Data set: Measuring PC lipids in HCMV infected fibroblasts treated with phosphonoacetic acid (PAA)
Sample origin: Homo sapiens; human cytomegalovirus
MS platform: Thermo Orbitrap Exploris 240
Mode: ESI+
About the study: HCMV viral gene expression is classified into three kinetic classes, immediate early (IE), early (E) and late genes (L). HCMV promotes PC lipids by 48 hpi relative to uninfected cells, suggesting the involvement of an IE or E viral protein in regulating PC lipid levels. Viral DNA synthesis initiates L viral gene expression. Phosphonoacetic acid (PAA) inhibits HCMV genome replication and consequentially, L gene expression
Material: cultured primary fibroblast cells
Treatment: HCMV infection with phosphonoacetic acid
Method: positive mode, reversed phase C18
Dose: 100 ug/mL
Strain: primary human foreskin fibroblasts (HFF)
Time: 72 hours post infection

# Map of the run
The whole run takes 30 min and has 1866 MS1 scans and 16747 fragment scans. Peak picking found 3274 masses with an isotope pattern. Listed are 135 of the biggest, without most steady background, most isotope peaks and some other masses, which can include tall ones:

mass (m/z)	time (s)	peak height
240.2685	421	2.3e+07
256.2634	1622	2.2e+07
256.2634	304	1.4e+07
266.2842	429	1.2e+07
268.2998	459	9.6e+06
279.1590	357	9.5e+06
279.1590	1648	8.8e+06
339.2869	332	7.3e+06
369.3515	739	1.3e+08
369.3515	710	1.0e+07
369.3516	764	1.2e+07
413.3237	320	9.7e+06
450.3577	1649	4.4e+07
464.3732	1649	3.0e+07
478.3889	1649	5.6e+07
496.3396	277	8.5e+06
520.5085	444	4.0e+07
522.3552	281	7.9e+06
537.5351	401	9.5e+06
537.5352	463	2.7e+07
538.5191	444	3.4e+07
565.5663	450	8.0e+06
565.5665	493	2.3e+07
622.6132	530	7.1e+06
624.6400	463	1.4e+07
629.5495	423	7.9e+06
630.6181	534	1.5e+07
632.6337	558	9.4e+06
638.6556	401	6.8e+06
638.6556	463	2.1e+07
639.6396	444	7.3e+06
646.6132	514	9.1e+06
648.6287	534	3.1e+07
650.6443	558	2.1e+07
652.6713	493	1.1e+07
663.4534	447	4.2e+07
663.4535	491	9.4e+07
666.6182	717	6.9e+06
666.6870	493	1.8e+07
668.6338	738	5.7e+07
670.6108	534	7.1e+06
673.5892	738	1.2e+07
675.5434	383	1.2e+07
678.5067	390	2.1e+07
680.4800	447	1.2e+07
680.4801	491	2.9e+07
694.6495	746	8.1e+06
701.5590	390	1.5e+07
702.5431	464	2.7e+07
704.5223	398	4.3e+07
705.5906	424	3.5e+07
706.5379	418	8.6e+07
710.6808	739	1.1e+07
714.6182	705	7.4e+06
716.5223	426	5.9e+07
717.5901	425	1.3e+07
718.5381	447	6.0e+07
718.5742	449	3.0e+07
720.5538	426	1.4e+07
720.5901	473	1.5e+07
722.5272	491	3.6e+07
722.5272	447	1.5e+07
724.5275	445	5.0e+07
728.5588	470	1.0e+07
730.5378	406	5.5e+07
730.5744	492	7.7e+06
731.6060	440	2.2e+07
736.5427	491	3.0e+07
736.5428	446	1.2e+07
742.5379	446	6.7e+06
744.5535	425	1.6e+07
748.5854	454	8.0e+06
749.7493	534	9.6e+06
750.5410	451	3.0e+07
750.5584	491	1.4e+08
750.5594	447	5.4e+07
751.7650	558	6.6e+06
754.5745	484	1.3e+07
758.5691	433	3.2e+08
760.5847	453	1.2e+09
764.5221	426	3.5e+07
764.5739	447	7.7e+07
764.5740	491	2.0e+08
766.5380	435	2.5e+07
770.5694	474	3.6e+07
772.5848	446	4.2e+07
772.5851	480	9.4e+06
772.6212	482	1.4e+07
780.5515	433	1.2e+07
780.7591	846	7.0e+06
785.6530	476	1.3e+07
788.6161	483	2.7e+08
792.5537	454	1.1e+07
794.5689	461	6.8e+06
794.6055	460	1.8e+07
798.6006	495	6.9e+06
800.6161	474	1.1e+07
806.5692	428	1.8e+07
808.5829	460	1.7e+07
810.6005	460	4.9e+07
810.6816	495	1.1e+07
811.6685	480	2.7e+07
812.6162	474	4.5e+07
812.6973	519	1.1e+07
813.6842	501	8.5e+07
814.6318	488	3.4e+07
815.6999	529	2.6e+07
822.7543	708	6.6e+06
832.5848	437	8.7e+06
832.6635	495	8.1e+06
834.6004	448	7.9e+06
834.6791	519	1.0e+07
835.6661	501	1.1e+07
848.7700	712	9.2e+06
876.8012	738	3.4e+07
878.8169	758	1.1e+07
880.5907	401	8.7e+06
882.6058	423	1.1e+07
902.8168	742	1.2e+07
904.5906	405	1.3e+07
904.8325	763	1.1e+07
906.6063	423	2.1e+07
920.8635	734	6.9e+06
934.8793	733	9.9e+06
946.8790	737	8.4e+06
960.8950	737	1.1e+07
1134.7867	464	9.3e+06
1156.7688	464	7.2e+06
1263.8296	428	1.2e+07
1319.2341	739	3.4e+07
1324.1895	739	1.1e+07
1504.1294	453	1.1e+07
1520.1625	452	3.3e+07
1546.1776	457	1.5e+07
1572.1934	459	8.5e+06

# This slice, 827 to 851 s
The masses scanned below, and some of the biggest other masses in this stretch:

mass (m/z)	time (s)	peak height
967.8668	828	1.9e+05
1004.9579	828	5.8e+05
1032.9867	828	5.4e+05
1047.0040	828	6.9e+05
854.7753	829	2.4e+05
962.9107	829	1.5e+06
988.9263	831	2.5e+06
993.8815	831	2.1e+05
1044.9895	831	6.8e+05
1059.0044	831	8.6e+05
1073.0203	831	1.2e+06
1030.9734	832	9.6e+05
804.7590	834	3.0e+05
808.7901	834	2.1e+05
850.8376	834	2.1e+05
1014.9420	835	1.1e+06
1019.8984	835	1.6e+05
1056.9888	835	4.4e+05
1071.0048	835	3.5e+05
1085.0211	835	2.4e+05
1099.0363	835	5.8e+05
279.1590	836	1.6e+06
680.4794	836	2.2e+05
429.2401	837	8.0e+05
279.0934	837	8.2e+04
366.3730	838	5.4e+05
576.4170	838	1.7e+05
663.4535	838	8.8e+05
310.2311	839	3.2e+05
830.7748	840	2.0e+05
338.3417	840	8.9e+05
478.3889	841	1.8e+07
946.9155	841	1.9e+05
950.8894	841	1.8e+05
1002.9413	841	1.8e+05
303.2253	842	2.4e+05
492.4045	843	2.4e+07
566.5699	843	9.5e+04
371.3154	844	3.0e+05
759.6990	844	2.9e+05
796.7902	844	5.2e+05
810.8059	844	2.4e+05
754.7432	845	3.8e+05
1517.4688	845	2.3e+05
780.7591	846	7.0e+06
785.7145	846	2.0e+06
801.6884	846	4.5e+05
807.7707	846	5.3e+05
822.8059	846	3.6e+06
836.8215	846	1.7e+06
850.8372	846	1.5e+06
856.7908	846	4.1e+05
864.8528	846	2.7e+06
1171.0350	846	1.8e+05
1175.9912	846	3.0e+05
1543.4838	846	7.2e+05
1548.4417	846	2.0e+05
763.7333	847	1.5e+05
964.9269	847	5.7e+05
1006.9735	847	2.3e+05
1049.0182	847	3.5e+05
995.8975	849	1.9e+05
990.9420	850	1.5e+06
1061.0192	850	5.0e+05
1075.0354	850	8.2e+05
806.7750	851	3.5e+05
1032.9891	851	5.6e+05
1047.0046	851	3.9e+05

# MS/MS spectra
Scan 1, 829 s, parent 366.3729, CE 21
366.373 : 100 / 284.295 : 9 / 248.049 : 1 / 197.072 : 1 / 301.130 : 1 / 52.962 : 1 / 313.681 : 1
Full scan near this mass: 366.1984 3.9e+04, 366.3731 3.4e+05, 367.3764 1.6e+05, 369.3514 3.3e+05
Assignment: Tentative composition C24H48NO+. Estimated probability 0.70.
Annotated peaks:
284.295 C18H38NO+ loss of C6H10
366.373 precursor
Structure candidates for C24H47NO [M+H]+, most likely first:
N-cyclohexyloctadecanamide, CCCCCCCCCCCCCCCCCC(=O)NC1CCCCC1, p=0.12
something else, p=0.88

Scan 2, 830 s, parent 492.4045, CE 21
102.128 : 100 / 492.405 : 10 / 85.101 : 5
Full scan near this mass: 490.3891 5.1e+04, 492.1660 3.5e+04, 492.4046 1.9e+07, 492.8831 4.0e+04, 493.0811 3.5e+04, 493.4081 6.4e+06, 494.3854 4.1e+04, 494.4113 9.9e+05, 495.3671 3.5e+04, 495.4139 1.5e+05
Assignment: Tentative composition C30H54NO4+. This scan alone may not settle the call. Estimated probability 0.72.
Annotated peaks:
85.101 C6H13+
102.128 C6H16N+
492.405 precursor

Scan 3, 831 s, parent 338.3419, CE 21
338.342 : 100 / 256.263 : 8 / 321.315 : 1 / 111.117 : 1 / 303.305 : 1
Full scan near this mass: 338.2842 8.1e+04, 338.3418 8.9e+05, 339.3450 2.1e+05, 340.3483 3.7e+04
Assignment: Ion C22H44NO+, likely [M+H]+ of C22H43NO; structure open. Estimated probability 0.87.
Annotated peaks:
111.117 C8H15+
256.263 C16H34NO+ loss of C6H10
303.305 C22H39+ loss of H2O + NH3
321.315 C22H41O+ loss of NH3
338.342 precursor

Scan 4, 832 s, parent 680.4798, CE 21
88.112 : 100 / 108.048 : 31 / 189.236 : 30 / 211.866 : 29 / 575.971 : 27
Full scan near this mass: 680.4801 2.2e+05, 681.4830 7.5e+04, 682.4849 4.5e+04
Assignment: Ion formula C42H67NO4P+; adduct and structure open. Another ion of the same compound would help confirm this. Some main peaks are unassigned, so the spectrum may be mixed.

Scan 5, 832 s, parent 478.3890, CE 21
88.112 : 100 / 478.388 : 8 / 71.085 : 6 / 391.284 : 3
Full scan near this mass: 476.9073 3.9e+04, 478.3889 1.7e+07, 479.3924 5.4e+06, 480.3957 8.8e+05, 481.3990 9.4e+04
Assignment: Tentative composition C29H52NO4+. Estimated probability 0.78.
Annotated peaks:
71.085 C5H11+
88.112 C5H14N+
478.388 precursor

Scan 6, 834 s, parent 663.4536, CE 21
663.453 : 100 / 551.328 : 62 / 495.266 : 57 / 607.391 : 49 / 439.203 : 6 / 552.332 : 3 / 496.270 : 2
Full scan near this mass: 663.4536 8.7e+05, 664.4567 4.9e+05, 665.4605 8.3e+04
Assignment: Likely Tris(2,4-di-tert-butylphenyl)phosphate, CC(C)(C)c1ccc(OP(=O)(Oc2ccc(C(C)(C)C)cc2C(C)(C)C)Oc2ccc(C(C)(C)C)cc2C(C)(C)C)c(C(C)(C)C)c1 (C42H63O4P, [M+H]+). Estimated probability 0.81.
Annotated peaks:
439.203 C26H32O4P+
495.266 C30H40O4P+ loss of C12H24
551.328 C34H48O4P+ loss of C8H16
607.391 C38H56O4P+ loss of C4H8
663.453 precursor
Structure candidates for C42H63O4P [M+H]+, most likely first:
Tris(2,4-di-tert-butylphenyl)phosphate, CC(C)(C)c1ccc(OP(=O)(Oc2ccc(C(C)(C)C)cc2C(C)(C)C)Oc2ccc(C(C)(C)C)cc2C(C)(C)C)c(C(C)(C)C)c1, p=0.81
something else, p=0.19

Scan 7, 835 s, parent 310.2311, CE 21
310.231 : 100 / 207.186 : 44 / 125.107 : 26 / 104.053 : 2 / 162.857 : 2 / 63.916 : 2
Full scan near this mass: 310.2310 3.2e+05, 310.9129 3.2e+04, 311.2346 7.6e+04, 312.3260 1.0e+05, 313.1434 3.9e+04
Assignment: Tentatively N,N'-dicyclohexylthiomorpholine-4-carboximidamide, C1CCC(N=C(NC2CCCCC2)N2CCSCC2)CC1 (C17H31N3S, [M+H]+). Estimated probability 0.57.
Annotated peaks:
104.053 C4H10NS+
125.107 C7H13N2+ loss of C10H19NS
207.186 C13H23N2+ loss of C4H9NS
310.231 precursor
Structure candidates for C17H31N3S [M+H]+, most likely first:
N,N'-dicyclohexylthiomorpholine-4-carboximidamide, C1CCC(N=C(NC2CCCCC2)N2CCSCC2)CC1, p=0.57
something else, p=0.43

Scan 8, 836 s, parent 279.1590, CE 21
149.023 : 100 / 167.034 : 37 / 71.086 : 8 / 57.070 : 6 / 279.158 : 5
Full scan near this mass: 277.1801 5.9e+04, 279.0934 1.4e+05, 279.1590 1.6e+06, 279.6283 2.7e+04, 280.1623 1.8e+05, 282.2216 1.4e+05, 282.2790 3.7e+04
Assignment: Tentatively MEHP, CCCCC(CC)COC(=O)c1ccccc1C(=O)O (C16H22O4, [M+H]+). Estimated probability 0.67.
Annotated peaks:
57.070 C4H9+
71.086 C5H11+
149.023 C8H5O3+ loss of C8H18O
167.034 C8H7O4+ loss of C8H16
279.158 precursor
Structure candidates for C16H22O4 [M+H]+, most likely first:
MEHP, CCCCC(CC)COC(=O)c1ccccc1C(=O)O, p=0.67
Octyl hydrogen phthalate, CCCCCCCCOC(=O)c1ccccc1C(=O)O, p=0.04
something else, p=0.29

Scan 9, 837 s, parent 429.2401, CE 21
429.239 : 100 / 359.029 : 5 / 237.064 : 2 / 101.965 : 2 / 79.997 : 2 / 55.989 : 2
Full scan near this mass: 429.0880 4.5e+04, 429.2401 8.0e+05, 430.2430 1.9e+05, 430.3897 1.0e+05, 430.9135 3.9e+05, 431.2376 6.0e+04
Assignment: Likely siloxane background ion. This scan alone may not settle the call. Estimated probability 0.93.

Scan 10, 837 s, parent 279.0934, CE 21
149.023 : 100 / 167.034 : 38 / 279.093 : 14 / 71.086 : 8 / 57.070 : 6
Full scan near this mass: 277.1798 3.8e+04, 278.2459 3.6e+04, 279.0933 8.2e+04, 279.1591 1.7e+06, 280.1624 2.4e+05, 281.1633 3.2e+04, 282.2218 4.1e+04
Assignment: No confident formula. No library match. The spectrum may be mixed.

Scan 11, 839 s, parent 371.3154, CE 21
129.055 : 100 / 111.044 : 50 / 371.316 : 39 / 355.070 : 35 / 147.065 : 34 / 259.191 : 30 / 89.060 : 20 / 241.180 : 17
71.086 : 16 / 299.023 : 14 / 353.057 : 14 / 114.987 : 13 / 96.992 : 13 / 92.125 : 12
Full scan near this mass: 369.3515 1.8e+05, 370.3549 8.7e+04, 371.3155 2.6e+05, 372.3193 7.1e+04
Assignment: Likely Di(2-ethylhexyl) adipate, CCCCC(CC)COC(=O)CCCCC(=O)OCC(CC)CCCC (C22H42O4, [M+H]+). Estimated probability 0.87.
Annotated peaks:
71.086 C5H11+
111.044 C6H7O2+
129.055 C6H9O3+
147.065 C6H11O4+
241.180 C14H25O3+ (piece *C(=O)CCCCC(=O)OCC(CC)CCCC)
259.191 C14H27O4+ (piece *OC(=O)CCCCC(=O)OCC(CC)CCCC)
371.316 precursor
Structure candidates for C22H42O4 [M+H]+, most likely first:
Di(2-ethylhexyl) adipate, CCCCC(CC)COC(=O)CCCCC(=O)OCC(CC)CCCC, p=0.87
Dioctyl adipate, CCCCCCCCOC(=O)CCCCC(=O)OCCCCCCCC, p=0.03
something else, p=0.10

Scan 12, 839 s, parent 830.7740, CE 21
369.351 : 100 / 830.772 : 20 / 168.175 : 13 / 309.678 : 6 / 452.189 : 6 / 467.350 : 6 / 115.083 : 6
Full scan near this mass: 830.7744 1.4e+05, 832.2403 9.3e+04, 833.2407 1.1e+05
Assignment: Tentatively the lipid CE 30:4 (C57H96O2, [M+NH4]+). Estimated probability 0.57.
Annotated peaks:
168.175 C11H22N+
369.351 C27H45+
830.772 precursor

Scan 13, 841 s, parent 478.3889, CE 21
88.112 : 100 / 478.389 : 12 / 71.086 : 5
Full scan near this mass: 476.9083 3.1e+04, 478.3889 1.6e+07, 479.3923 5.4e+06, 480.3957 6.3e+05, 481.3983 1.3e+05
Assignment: Tentative composition C29H52NO4+. Estimated probability 0.78.
Annotated peaks:
71.086 C5H11+
88.112 C5H14N+
478.389 precursor

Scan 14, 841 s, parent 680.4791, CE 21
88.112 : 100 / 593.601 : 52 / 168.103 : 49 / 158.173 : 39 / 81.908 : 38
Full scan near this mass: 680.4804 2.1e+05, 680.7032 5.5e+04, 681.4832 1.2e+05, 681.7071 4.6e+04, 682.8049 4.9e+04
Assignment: Ion formula C42H67NO4P+; adduct and structure open. Another ion of the same compound would help confirm this.

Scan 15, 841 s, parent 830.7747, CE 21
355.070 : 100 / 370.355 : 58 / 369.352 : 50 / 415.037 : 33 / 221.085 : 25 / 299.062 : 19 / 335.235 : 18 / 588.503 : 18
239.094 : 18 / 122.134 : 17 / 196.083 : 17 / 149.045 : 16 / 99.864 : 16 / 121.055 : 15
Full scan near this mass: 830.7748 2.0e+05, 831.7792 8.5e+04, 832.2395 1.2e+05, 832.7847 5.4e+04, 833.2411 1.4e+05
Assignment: Tentative composition C57H100NO2+. This scan alone may not settle the call. Some main peaks are unassigned, so the spectrum may be mixed.

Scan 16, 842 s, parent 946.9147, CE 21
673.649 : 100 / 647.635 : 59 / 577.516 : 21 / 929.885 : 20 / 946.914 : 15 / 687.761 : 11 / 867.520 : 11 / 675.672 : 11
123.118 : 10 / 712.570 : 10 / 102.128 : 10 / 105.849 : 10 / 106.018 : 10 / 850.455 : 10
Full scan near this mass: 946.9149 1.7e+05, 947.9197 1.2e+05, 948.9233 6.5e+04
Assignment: No confident formula. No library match.

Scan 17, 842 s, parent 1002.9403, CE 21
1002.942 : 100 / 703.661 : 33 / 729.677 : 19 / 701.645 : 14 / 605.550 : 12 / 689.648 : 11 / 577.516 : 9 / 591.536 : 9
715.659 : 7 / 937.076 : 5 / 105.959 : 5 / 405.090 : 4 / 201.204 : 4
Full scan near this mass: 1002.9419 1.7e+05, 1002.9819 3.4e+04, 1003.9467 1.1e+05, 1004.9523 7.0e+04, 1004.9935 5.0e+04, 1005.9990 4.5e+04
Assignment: triacylglycerol; TG 61:2; C64H120O6; [M+NH4]+.
Annotated peaks:
591.536 C38H71O4+
605.550 C39H73O4+
701.645 C46H85O4+
703.661 C46H87O4+
715.659 C47H87O4+
729.677 C48H89O4+
1002.942 precursor

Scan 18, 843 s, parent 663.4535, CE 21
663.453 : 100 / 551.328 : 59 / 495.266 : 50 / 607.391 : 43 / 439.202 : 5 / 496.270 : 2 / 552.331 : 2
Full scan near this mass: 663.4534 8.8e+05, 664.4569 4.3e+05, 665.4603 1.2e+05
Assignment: Likely Tris(2,4-di-tert-butylphenyl)phosphate, CC(C)(C)c1ccc(OP(=O)(Oc2ccc(C(C)(C)C)cc2C(C)(C)C)Oc2ccc(C(C)(C)C)cc2C(C)(C)C)c(C(C)(C)C)c1 (C42H63O4P, [M+H]+). Estimated probability 0.81. Class: Organic phosphoric acids and derivatives.
Annotated peaks:
439.202 C26H32O4P+
495.266 C30H40O4P+ loss of C12H24
551.328 C34H48O4P+ loss of C8H16
607.391 C38H56O4P+ loss of C4H8
663.453 precursor
Structure candidates for C42H63O4P [M+H]+, most likely first:
Tris(2,4-di-tert-butylphenyl)phosphate, CC(C)(C)c1ccc(OP(=O)(Oc2ccc(C(C)(C)C)cc2C(C)(C)C)Oc2ccc(C(C)(C)C)cc2C(C)(C)C)c(C(C)(C)C)c1, p=0.81
something else, p=0.19

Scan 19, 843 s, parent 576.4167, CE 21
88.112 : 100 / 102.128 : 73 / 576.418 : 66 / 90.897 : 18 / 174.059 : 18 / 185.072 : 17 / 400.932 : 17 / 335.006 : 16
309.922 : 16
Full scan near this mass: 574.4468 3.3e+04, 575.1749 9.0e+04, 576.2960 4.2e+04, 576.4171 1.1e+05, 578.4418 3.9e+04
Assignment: No confident formula. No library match.

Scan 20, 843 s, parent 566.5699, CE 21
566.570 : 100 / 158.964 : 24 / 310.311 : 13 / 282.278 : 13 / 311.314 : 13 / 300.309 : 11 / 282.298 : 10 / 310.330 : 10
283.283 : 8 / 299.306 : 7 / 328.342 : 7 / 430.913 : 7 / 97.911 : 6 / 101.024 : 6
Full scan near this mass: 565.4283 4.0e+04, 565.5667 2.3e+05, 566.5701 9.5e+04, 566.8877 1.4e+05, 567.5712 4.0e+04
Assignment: Ion formula C36H73N2O2+; adduct and structure open. The selected precursor is its M+1 isotope peak. The spectrum may be mixed.

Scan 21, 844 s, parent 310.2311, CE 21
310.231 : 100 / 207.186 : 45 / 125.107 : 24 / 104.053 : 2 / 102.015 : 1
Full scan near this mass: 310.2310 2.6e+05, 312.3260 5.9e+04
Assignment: Tentatively N,N'-dicyclohexylthiomorpholine-4-carboximidamide, C1CCC(N=C(NC2CCCCC2)N2CCSCC2)CC1 (C17H31N3S, [M+H]+). Estimated probability 0.57.
Annotated peaks:
104.053 C4H10NS+
125.107 C7H13N2+ loss of C10H19NS
207.186 C13H23N2+ loss of C4H9NS
310.231 precursor
Structure candidates for C17H31N3S [M+H]+, most likely first:
N,N'-dicyclohexylthiomorpholine-4-carboximidamide, C1CCC(N=C(NC2CCCCC2)N2CCSCC2)CC1, p=0.57
something else, p=0.43

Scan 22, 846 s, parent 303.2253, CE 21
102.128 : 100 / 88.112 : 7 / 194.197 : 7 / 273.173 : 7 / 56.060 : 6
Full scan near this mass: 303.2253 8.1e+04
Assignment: No confident formula. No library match.

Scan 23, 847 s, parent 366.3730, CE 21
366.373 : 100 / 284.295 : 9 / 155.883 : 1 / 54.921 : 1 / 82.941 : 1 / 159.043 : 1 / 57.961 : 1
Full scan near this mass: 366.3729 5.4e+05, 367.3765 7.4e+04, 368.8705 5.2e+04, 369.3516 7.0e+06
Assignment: Tentative composition C24H48NO+. Estimated probability 0.68.
Annotated peaks:
284.295 C18H38NO+ loss of C6H10
366.373 precursor
Structure candidates for C24H47NO [M+H]+, most likely first:
N-cyclohexyloctadecanamide, CCCCCCCCCCCCCCCCCC(=O)NC1CCCCC1, p=0.12
something else, p=0.88

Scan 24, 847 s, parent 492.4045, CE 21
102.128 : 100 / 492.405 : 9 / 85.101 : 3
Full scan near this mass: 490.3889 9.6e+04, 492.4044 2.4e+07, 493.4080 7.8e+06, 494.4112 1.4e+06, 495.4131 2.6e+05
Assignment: Tentative composition C30H54NO4+. This scan alone may not settle the call. Estimated probability 0.80.

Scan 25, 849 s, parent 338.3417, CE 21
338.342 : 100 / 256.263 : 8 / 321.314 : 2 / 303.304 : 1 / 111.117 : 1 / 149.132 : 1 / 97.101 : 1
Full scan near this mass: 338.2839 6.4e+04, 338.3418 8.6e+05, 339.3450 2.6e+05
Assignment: Ion C22H44NO+, likely [M+H]+ of C22H43NO; structure open. Estimated probability 0.74.
Annotated peaks:
97.101 C7H13+
111.117 C8H15+
149.132 C11H17+
256.263 C16H34NO+ loss of C6H10
303.304 C22H39+ loss of H2O + NH3
338.342 precursor
Structure candidates for C22H43NO [M+H]+, most likely first:
N-cyclohexylhexadecanamide, CCCCCCCCCCCCCCCC(=O)NC1CCCCC1, p=0.11
something else, p=0.89

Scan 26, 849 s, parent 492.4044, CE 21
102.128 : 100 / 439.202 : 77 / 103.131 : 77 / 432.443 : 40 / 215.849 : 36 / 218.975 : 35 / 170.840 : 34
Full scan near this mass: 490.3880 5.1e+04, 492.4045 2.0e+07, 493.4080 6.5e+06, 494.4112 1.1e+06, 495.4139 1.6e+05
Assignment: Tentative composition C30H54NO4+. This scan alone may not settle the call. Some main peaks are unassigned, so the spectrum may be mixed.

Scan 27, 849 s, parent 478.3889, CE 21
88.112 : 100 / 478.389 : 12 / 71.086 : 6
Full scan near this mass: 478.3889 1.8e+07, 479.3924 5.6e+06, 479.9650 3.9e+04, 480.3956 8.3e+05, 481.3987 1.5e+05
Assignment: Tentative composition C29H52NO4+. Estimated probability 0.87.
Annotated peaks:
71.086 C5H11+
88.112 C5H14N+
478.389 precursor

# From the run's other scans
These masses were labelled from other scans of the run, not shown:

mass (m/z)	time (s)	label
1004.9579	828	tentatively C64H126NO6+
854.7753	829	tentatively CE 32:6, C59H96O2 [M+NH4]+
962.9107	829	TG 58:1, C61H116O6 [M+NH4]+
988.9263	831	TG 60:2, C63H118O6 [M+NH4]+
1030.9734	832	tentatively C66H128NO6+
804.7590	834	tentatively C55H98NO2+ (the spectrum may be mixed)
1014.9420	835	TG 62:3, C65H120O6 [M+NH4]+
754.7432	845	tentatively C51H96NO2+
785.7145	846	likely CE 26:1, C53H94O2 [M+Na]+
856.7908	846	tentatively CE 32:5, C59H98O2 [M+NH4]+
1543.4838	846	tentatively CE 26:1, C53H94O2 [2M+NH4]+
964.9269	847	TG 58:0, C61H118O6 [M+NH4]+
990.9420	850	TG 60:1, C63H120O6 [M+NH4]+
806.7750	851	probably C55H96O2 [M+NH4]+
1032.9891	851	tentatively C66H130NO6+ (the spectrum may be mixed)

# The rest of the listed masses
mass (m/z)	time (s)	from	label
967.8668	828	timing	probably [M+Na]+ of the molecule that gives 962.9107 (TG 58:1)
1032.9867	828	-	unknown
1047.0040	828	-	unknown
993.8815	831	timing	probably [M+Na]+ of the molecule that gives 988.9263 (TG 60:2)
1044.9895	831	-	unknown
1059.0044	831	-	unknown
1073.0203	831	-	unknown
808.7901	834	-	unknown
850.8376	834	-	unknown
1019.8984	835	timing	probably [M+Na]+ of the molecule that gives 1014.9420 (TG 62:3)
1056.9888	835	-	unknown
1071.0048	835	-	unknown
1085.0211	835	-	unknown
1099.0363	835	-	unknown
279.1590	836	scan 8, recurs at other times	tentatively MEHP, C16H22O4 [M+H]+, usually a lab contaminant (perhaps background, or a peak's tail)
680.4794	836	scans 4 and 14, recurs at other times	probably C42H67NO4P+ (the spectrum may be mixed) (perhaps background, or a peak's tail)
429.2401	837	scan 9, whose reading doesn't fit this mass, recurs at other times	unknown (perhaps background, or a peak's tail)
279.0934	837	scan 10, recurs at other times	unknown (perhaps background, or a peak's tail)
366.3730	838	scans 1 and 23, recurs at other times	tentatively C24H48NO+ (perhaps background, or a peak's tail)
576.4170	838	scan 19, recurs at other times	unknown (perhaps background, or a peak's tail)
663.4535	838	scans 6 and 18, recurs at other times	likely Tris(2,4-di-tert-butylphenyl)phosphate, C42H63O4P [M+H]+, usually a lab contaminant (perhaps background, or a peak's tail)
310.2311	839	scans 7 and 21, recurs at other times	tentatively N,N'-dicyclohexylthiomorpholine-4-carboximidamide, C17H31N3S [M+H]+ (perhaps background, or a peak's tail)
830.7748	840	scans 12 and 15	tentatively CE 30:4, C57H96O2 [M+NH4]+
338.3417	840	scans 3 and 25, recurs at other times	probably C22H43NO [M+H]+ (perhaps background, or a peak's tail)
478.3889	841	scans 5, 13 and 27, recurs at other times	tentatively C29H52NO4+ (perhaps background, or a peak's tail)
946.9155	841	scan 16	unknown
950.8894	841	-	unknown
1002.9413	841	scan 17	TG 61:2, C64H120O6 [M+NH4]+
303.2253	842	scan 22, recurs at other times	unknown (perhaps background, or a peak's tail)
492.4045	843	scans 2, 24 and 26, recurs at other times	tentatively C30H54NO4+ (perhaps background, or a peak's tail)
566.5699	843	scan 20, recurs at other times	perhaps an isotope peak of C36H73N2O2+ (perhaps background, or a peak's tail)
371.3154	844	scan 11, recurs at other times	likely Di(2-ethylhexyl) adipate, C22H42O4 [M+H]+, usually a lab contaminant (perhaps background, or a peak's tail)
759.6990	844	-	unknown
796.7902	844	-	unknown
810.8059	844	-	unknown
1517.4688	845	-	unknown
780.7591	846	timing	probably [M+NH4]+ of the molecule that gives 785.7145 (likely CE 26:1)
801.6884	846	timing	probably [M+K]+ of the molecule that gives 785.7145 (likely CE 26:1)
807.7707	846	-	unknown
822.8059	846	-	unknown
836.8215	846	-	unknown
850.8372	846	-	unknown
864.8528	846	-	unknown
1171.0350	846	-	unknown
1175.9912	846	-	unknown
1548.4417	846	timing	probably [2M+Na]+ of the molecule that gives 785.7145 (likely CE 26:1)
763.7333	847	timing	probably [M+H]+ of the molecule that gives 785.7145 (likely CE 26:1)
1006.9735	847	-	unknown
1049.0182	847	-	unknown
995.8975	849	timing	probably [M+Na]+ of the molecule that gives 990.9420 (TG 60:1)
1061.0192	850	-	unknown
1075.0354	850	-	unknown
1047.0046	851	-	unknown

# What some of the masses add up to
- At 829 s, 2 masses probably come from one molecule, TG 58:1 (C61H116O6): 962.9107 [M+NH4]+ and 967.8668 [M+Na]+.
- At 831 s, 2 masses probably come from one molecule, TG 60:2 (C63H118O6): 988.9263 [M+NH4]+ and 993.8815 [M+Na]+.
- At 835 s, 2 masses probably come from one molecule, TG 62:3 (C65H120O6): 1014.9420 [M+NH4]+ and 1019.8984 [M+Na]+.
- At 846 s, 5 masses probably come from one molecule, likely CE 26:1 (C53H94O2): 785.7145 [M+Na]+, 763.7333 [M+H]+, 780.7591 [M+NH4]+, 801.6884 [M+K]+ and 1548.4417 [2M+Na]+.
- At 850 s, 2 masses probably come from one molecule, TG 60:1 (C63H120O6): 990.9420 [M+NH4]+ and 995.8975 [M+Na]+.